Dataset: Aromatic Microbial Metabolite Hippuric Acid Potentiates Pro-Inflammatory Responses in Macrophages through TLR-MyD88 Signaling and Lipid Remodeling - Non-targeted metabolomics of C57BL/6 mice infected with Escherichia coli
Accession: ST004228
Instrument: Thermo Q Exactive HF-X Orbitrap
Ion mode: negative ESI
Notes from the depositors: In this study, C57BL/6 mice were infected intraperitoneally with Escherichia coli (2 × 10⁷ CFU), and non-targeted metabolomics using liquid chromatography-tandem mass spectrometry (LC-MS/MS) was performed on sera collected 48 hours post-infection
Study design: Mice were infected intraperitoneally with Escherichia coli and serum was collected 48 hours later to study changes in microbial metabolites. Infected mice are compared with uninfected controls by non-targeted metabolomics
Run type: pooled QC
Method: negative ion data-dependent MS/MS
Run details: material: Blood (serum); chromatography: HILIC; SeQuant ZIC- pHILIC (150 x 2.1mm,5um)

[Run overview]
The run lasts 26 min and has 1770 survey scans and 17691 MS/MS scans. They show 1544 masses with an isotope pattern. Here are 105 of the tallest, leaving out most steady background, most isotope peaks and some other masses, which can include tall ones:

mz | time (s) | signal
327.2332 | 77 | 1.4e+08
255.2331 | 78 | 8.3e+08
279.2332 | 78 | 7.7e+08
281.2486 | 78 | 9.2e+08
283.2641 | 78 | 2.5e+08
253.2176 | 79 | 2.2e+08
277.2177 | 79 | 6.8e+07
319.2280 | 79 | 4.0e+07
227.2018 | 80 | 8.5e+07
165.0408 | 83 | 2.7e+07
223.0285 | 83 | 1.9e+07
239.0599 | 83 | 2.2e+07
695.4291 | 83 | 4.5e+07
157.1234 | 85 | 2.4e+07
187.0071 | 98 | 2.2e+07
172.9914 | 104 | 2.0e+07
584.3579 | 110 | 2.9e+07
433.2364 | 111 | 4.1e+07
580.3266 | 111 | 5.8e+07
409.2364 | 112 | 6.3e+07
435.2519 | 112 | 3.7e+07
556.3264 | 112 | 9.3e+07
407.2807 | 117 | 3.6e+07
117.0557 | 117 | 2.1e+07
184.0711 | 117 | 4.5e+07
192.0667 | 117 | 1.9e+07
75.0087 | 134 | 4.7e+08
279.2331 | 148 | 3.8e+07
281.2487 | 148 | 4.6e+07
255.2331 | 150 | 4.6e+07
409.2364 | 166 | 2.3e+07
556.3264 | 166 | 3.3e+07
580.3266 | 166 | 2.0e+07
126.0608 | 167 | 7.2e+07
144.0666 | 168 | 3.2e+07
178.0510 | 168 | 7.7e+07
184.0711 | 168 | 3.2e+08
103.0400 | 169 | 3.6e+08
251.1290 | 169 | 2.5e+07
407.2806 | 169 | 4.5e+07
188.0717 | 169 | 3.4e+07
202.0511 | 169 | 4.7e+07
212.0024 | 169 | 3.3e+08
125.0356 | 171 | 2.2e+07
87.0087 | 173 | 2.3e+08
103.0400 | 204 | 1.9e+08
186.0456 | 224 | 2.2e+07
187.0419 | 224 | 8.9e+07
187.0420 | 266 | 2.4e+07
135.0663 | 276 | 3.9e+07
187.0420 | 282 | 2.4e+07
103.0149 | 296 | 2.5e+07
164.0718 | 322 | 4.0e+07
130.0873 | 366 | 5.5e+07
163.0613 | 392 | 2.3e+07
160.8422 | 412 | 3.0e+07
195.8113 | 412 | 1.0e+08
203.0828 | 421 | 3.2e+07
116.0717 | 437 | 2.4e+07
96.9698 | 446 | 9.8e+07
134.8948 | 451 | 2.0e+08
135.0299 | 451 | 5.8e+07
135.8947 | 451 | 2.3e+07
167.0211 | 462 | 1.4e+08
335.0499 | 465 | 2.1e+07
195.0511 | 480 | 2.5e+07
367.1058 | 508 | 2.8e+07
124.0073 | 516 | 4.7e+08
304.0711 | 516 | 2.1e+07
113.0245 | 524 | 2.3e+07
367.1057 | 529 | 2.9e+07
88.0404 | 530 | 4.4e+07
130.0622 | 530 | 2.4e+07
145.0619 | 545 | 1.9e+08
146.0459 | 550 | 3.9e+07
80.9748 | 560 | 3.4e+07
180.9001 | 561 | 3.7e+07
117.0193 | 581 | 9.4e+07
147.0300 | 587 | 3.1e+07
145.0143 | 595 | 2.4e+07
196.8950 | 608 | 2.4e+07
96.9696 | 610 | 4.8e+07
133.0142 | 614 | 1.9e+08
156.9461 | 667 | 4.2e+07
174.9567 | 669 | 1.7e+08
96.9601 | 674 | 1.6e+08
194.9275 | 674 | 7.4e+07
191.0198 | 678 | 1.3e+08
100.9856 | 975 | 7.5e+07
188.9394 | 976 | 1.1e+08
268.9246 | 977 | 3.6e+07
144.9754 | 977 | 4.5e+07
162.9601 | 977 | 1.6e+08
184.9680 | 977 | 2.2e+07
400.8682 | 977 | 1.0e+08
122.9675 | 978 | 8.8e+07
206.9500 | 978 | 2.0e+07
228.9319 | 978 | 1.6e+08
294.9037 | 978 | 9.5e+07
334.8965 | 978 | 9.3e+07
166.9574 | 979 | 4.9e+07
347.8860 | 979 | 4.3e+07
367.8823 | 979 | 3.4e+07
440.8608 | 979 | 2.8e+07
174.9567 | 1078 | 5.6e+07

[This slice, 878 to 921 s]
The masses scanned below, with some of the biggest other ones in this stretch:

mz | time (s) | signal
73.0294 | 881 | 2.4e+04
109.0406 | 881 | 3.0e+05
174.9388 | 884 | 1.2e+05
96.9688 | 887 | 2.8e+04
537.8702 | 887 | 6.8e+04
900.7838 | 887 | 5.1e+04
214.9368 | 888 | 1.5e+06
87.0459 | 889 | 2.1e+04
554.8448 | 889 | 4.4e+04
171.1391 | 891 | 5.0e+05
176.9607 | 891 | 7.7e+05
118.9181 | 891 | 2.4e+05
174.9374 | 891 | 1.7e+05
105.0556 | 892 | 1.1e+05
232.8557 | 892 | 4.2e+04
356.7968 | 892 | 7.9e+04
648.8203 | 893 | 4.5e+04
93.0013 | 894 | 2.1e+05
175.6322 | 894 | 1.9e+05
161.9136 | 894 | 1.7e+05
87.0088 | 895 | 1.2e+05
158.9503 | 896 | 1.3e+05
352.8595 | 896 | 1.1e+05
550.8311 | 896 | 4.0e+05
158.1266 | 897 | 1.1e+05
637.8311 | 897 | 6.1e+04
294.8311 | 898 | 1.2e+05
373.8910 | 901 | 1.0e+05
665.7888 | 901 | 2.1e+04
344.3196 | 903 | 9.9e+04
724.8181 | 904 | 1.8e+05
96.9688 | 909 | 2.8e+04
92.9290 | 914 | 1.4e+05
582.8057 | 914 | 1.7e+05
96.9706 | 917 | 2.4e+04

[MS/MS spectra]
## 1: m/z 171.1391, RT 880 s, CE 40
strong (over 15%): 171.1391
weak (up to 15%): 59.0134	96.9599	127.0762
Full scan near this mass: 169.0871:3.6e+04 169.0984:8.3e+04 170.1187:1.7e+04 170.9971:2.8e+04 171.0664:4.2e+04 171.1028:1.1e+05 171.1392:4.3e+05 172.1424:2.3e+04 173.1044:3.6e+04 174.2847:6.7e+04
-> C10H19O2-; most likely C10H20O2 as [M-H]-. No structure assigned.
Peaks: 171.1391 C10H19O2- precursor; 127.0762 C7H11O2- (loss of C3H8); 59.0134 C2H3O2-

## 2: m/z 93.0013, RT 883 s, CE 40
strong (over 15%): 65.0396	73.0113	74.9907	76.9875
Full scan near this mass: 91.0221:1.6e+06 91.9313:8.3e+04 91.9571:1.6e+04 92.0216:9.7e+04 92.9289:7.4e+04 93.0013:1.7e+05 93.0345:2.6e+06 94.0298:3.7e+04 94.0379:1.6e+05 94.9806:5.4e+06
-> Tentative composition C2H5O2S-. This ion alone may not settle the call. The spectrum may be mixed.

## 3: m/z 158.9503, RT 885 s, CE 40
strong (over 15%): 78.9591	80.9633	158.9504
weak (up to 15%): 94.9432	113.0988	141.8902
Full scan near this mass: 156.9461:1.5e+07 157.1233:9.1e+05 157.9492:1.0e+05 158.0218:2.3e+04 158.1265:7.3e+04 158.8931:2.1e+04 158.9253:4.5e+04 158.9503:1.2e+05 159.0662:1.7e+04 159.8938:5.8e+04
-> Reads as inorganic or metal-containing ion.

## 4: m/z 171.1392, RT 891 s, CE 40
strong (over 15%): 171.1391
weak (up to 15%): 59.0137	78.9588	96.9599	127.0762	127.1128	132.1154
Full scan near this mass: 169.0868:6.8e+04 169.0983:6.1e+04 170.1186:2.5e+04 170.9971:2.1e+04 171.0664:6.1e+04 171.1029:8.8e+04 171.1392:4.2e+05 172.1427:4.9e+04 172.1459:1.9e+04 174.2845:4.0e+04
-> C10H19O2-; most likely C10H20O2 as [M-H]-. No structure assigned.
Peaks: 171.1391 C10H19O2- precursor; 127.1128 C8H15O- (loss of C2H4O); 127.0762 C7H11O2- (loss of C3H8); 59.0137 C2H3O2-

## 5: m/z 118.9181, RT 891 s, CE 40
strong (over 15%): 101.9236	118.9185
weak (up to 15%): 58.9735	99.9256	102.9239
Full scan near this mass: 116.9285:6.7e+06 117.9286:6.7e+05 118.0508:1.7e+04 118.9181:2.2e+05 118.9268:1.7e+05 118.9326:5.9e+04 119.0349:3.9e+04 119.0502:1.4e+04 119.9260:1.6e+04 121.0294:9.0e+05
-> Reads as inorganic or metal-containing ion. The spectrum may be mixed.

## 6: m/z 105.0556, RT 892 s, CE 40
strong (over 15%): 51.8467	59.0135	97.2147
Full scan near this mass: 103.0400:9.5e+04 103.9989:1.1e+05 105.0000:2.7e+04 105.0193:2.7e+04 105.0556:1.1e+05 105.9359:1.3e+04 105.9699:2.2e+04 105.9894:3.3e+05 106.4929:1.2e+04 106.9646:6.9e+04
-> Tentative composition C4H9O3-. This ion alone may not settle the call. Some main peaks are unassigned, so the spectrum may be mixed.

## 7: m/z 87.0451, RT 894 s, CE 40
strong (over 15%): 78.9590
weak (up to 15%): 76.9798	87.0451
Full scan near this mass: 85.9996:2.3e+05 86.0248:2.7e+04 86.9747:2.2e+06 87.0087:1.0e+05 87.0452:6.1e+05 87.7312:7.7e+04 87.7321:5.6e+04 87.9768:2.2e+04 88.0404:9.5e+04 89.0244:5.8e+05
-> Tentative composition C4H7O2-. Some main peaks are unassigned, so the spectrum may be mixed. The spectrum may be mixed.

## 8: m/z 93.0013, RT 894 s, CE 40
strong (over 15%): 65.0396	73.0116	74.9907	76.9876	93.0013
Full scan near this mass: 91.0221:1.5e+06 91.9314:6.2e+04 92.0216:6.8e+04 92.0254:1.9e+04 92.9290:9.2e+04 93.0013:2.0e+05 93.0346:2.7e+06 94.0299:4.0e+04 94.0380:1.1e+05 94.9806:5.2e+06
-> Tentative composition C2H5O2S-. This ion alone may not settle the call. The spectrum may be mixed.

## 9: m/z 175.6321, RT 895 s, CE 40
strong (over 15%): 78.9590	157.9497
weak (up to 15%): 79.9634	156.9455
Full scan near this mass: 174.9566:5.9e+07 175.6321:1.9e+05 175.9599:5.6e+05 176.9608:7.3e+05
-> Reads as inorganic or metal-containing ion. The spectrum may be mixed.

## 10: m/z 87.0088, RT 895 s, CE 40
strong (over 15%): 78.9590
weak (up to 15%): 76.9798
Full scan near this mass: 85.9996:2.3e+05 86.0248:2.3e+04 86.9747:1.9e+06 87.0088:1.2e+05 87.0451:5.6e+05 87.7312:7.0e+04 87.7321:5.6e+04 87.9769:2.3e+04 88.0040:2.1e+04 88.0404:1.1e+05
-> Tentative composition C3H3O3-. Some main peaks are unassigned, so the spectrum may be mixed. The spectrum may be mixed.

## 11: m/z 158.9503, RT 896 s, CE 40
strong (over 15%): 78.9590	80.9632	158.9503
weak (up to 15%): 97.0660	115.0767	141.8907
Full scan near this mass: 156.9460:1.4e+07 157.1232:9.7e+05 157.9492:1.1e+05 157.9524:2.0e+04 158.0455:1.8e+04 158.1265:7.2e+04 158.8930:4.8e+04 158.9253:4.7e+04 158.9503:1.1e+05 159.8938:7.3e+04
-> Reads as inorganic or metal-containing ion. The spectrum may be mixed.

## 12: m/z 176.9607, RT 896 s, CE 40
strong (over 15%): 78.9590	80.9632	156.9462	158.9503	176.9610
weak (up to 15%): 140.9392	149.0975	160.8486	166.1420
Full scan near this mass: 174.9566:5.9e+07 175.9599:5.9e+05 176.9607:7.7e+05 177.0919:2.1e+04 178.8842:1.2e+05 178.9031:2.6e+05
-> Reads as inorganic or metal-containing ion.

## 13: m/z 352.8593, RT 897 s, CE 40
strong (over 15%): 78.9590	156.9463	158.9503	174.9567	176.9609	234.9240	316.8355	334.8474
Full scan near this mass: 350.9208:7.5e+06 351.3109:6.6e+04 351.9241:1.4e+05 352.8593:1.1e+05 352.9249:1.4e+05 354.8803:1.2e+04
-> Reads as inorganic or metal-containing ion. The spectrum may be mixed.

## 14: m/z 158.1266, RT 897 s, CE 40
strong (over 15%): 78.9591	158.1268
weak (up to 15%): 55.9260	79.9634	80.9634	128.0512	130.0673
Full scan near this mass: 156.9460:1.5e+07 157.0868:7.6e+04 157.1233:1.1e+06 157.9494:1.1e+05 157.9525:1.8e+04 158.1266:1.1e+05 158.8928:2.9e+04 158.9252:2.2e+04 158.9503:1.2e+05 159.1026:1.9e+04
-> Tentative composition C9H17O2-. The selected precursor is its M+1 isotope peak. The spectrum may be mixed.

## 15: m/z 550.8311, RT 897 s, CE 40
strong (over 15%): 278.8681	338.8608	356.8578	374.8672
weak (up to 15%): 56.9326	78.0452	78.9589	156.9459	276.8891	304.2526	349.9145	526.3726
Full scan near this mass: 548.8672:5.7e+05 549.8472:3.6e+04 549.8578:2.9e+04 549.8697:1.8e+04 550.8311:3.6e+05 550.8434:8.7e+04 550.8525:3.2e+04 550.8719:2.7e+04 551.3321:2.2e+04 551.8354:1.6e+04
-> Reads as inorganic or metal-containing ion.

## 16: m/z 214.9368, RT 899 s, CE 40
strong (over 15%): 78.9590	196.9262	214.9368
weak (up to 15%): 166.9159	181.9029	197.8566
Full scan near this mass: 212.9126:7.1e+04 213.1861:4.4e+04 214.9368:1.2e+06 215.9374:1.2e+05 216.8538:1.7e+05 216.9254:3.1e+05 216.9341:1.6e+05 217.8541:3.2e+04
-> Reads as inorganic or metal-containing ion.

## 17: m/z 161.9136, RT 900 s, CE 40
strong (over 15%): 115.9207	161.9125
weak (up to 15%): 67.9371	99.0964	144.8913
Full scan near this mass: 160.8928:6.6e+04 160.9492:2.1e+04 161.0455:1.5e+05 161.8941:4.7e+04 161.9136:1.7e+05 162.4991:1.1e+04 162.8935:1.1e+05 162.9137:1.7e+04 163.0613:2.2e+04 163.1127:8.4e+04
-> Reads as inorganic or metal-containing ion.

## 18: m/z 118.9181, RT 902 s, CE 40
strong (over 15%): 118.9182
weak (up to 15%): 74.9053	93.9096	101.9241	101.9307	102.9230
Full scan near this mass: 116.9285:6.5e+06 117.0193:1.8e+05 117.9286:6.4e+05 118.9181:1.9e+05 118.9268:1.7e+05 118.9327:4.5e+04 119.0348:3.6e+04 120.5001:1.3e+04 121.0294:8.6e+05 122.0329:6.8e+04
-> Reads as inorganic or metal-containing ion. The spectrum may be mixed.

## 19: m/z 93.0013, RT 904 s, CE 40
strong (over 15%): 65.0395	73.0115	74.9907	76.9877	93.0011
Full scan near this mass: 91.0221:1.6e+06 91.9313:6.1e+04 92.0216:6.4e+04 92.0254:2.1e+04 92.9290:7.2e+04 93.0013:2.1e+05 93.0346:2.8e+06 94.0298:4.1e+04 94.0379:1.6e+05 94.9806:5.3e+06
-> Tentative composition C2H5O2S-. This ion alone may not settle the call. The spectrum may be mixed.

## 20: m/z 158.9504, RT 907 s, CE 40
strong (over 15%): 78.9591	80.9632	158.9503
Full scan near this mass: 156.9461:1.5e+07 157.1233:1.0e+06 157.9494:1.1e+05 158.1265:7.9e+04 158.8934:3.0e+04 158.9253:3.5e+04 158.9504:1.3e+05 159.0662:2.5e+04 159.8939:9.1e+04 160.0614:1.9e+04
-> Reads as inorganic or metal-containing ion.

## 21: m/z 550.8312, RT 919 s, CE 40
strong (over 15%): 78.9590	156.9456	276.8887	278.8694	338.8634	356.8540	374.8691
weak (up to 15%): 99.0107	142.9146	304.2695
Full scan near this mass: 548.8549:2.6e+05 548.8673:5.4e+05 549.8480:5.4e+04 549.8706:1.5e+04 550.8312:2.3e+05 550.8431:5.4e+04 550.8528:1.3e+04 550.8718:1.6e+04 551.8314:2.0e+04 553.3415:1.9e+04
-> Reads as inorganic or metal-containing ion.

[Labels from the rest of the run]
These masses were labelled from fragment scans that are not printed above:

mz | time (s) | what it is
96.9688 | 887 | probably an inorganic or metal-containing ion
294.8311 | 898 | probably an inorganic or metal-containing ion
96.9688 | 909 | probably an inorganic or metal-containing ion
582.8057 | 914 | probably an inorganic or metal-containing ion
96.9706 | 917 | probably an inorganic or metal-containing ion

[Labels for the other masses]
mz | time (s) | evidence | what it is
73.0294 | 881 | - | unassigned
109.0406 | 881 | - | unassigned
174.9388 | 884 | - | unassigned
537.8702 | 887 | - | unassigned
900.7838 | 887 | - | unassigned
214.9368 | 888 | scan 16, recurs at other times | probably an inorganic or metal-containing ion (perhaps background, or a peak's tail)
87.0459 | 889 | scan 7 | tentatively C4H7O2- (the spectrum may be mixed)
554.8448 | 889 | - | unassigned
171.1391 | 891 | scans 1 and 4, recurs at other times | probably C10H20O2 [M-H]- (perhaps background, or a peak's tail)
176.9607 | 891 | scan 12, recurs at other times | probably an inorganic or metal-containing ion (perhaps background, or a peak's tail)
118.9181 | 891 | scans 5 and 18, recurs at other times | probably an inorganic or metal-containing ion (perhaps background, or a peak's tail)
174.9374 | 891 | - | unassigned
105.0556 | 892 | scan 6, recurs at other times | tentatively C4H9O3- (the spectrum may be mixed) (perhaps background, or a peak's tail)
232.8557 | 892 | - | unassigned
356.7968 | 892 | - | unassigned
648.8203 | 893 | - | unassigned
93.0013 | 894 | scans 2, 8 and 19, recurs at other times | tentatively C2H5O2S- (the spectrum may be mixed) (perhaps background, or a peak's tail)
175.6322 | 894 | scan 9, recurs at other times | probably an inorganic or metal-containing ion (perhaps background, or a peak's tail)
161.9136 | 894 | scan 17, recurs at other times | probably an inorganic or metal-containing ion (perhaps background, or a peak's tail)
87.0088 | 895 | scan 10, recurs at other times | tentatively C3H3O3- (the spectrum may be mixed) (perhaps background, or a peak's tail)
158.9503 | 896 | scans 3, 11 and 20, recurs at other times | probably an inorganic or metal-containing ion (perhaps background, or a peak's tail)
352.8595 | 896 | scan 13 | probably an inorganic or metal-containing ion
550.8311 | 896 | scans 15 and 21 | probably an inorganic or metal-containing ion
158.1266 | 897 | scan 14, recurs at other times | perhaps an isotope peak of C9H17O2- (perhaps background, or a peak's tail)
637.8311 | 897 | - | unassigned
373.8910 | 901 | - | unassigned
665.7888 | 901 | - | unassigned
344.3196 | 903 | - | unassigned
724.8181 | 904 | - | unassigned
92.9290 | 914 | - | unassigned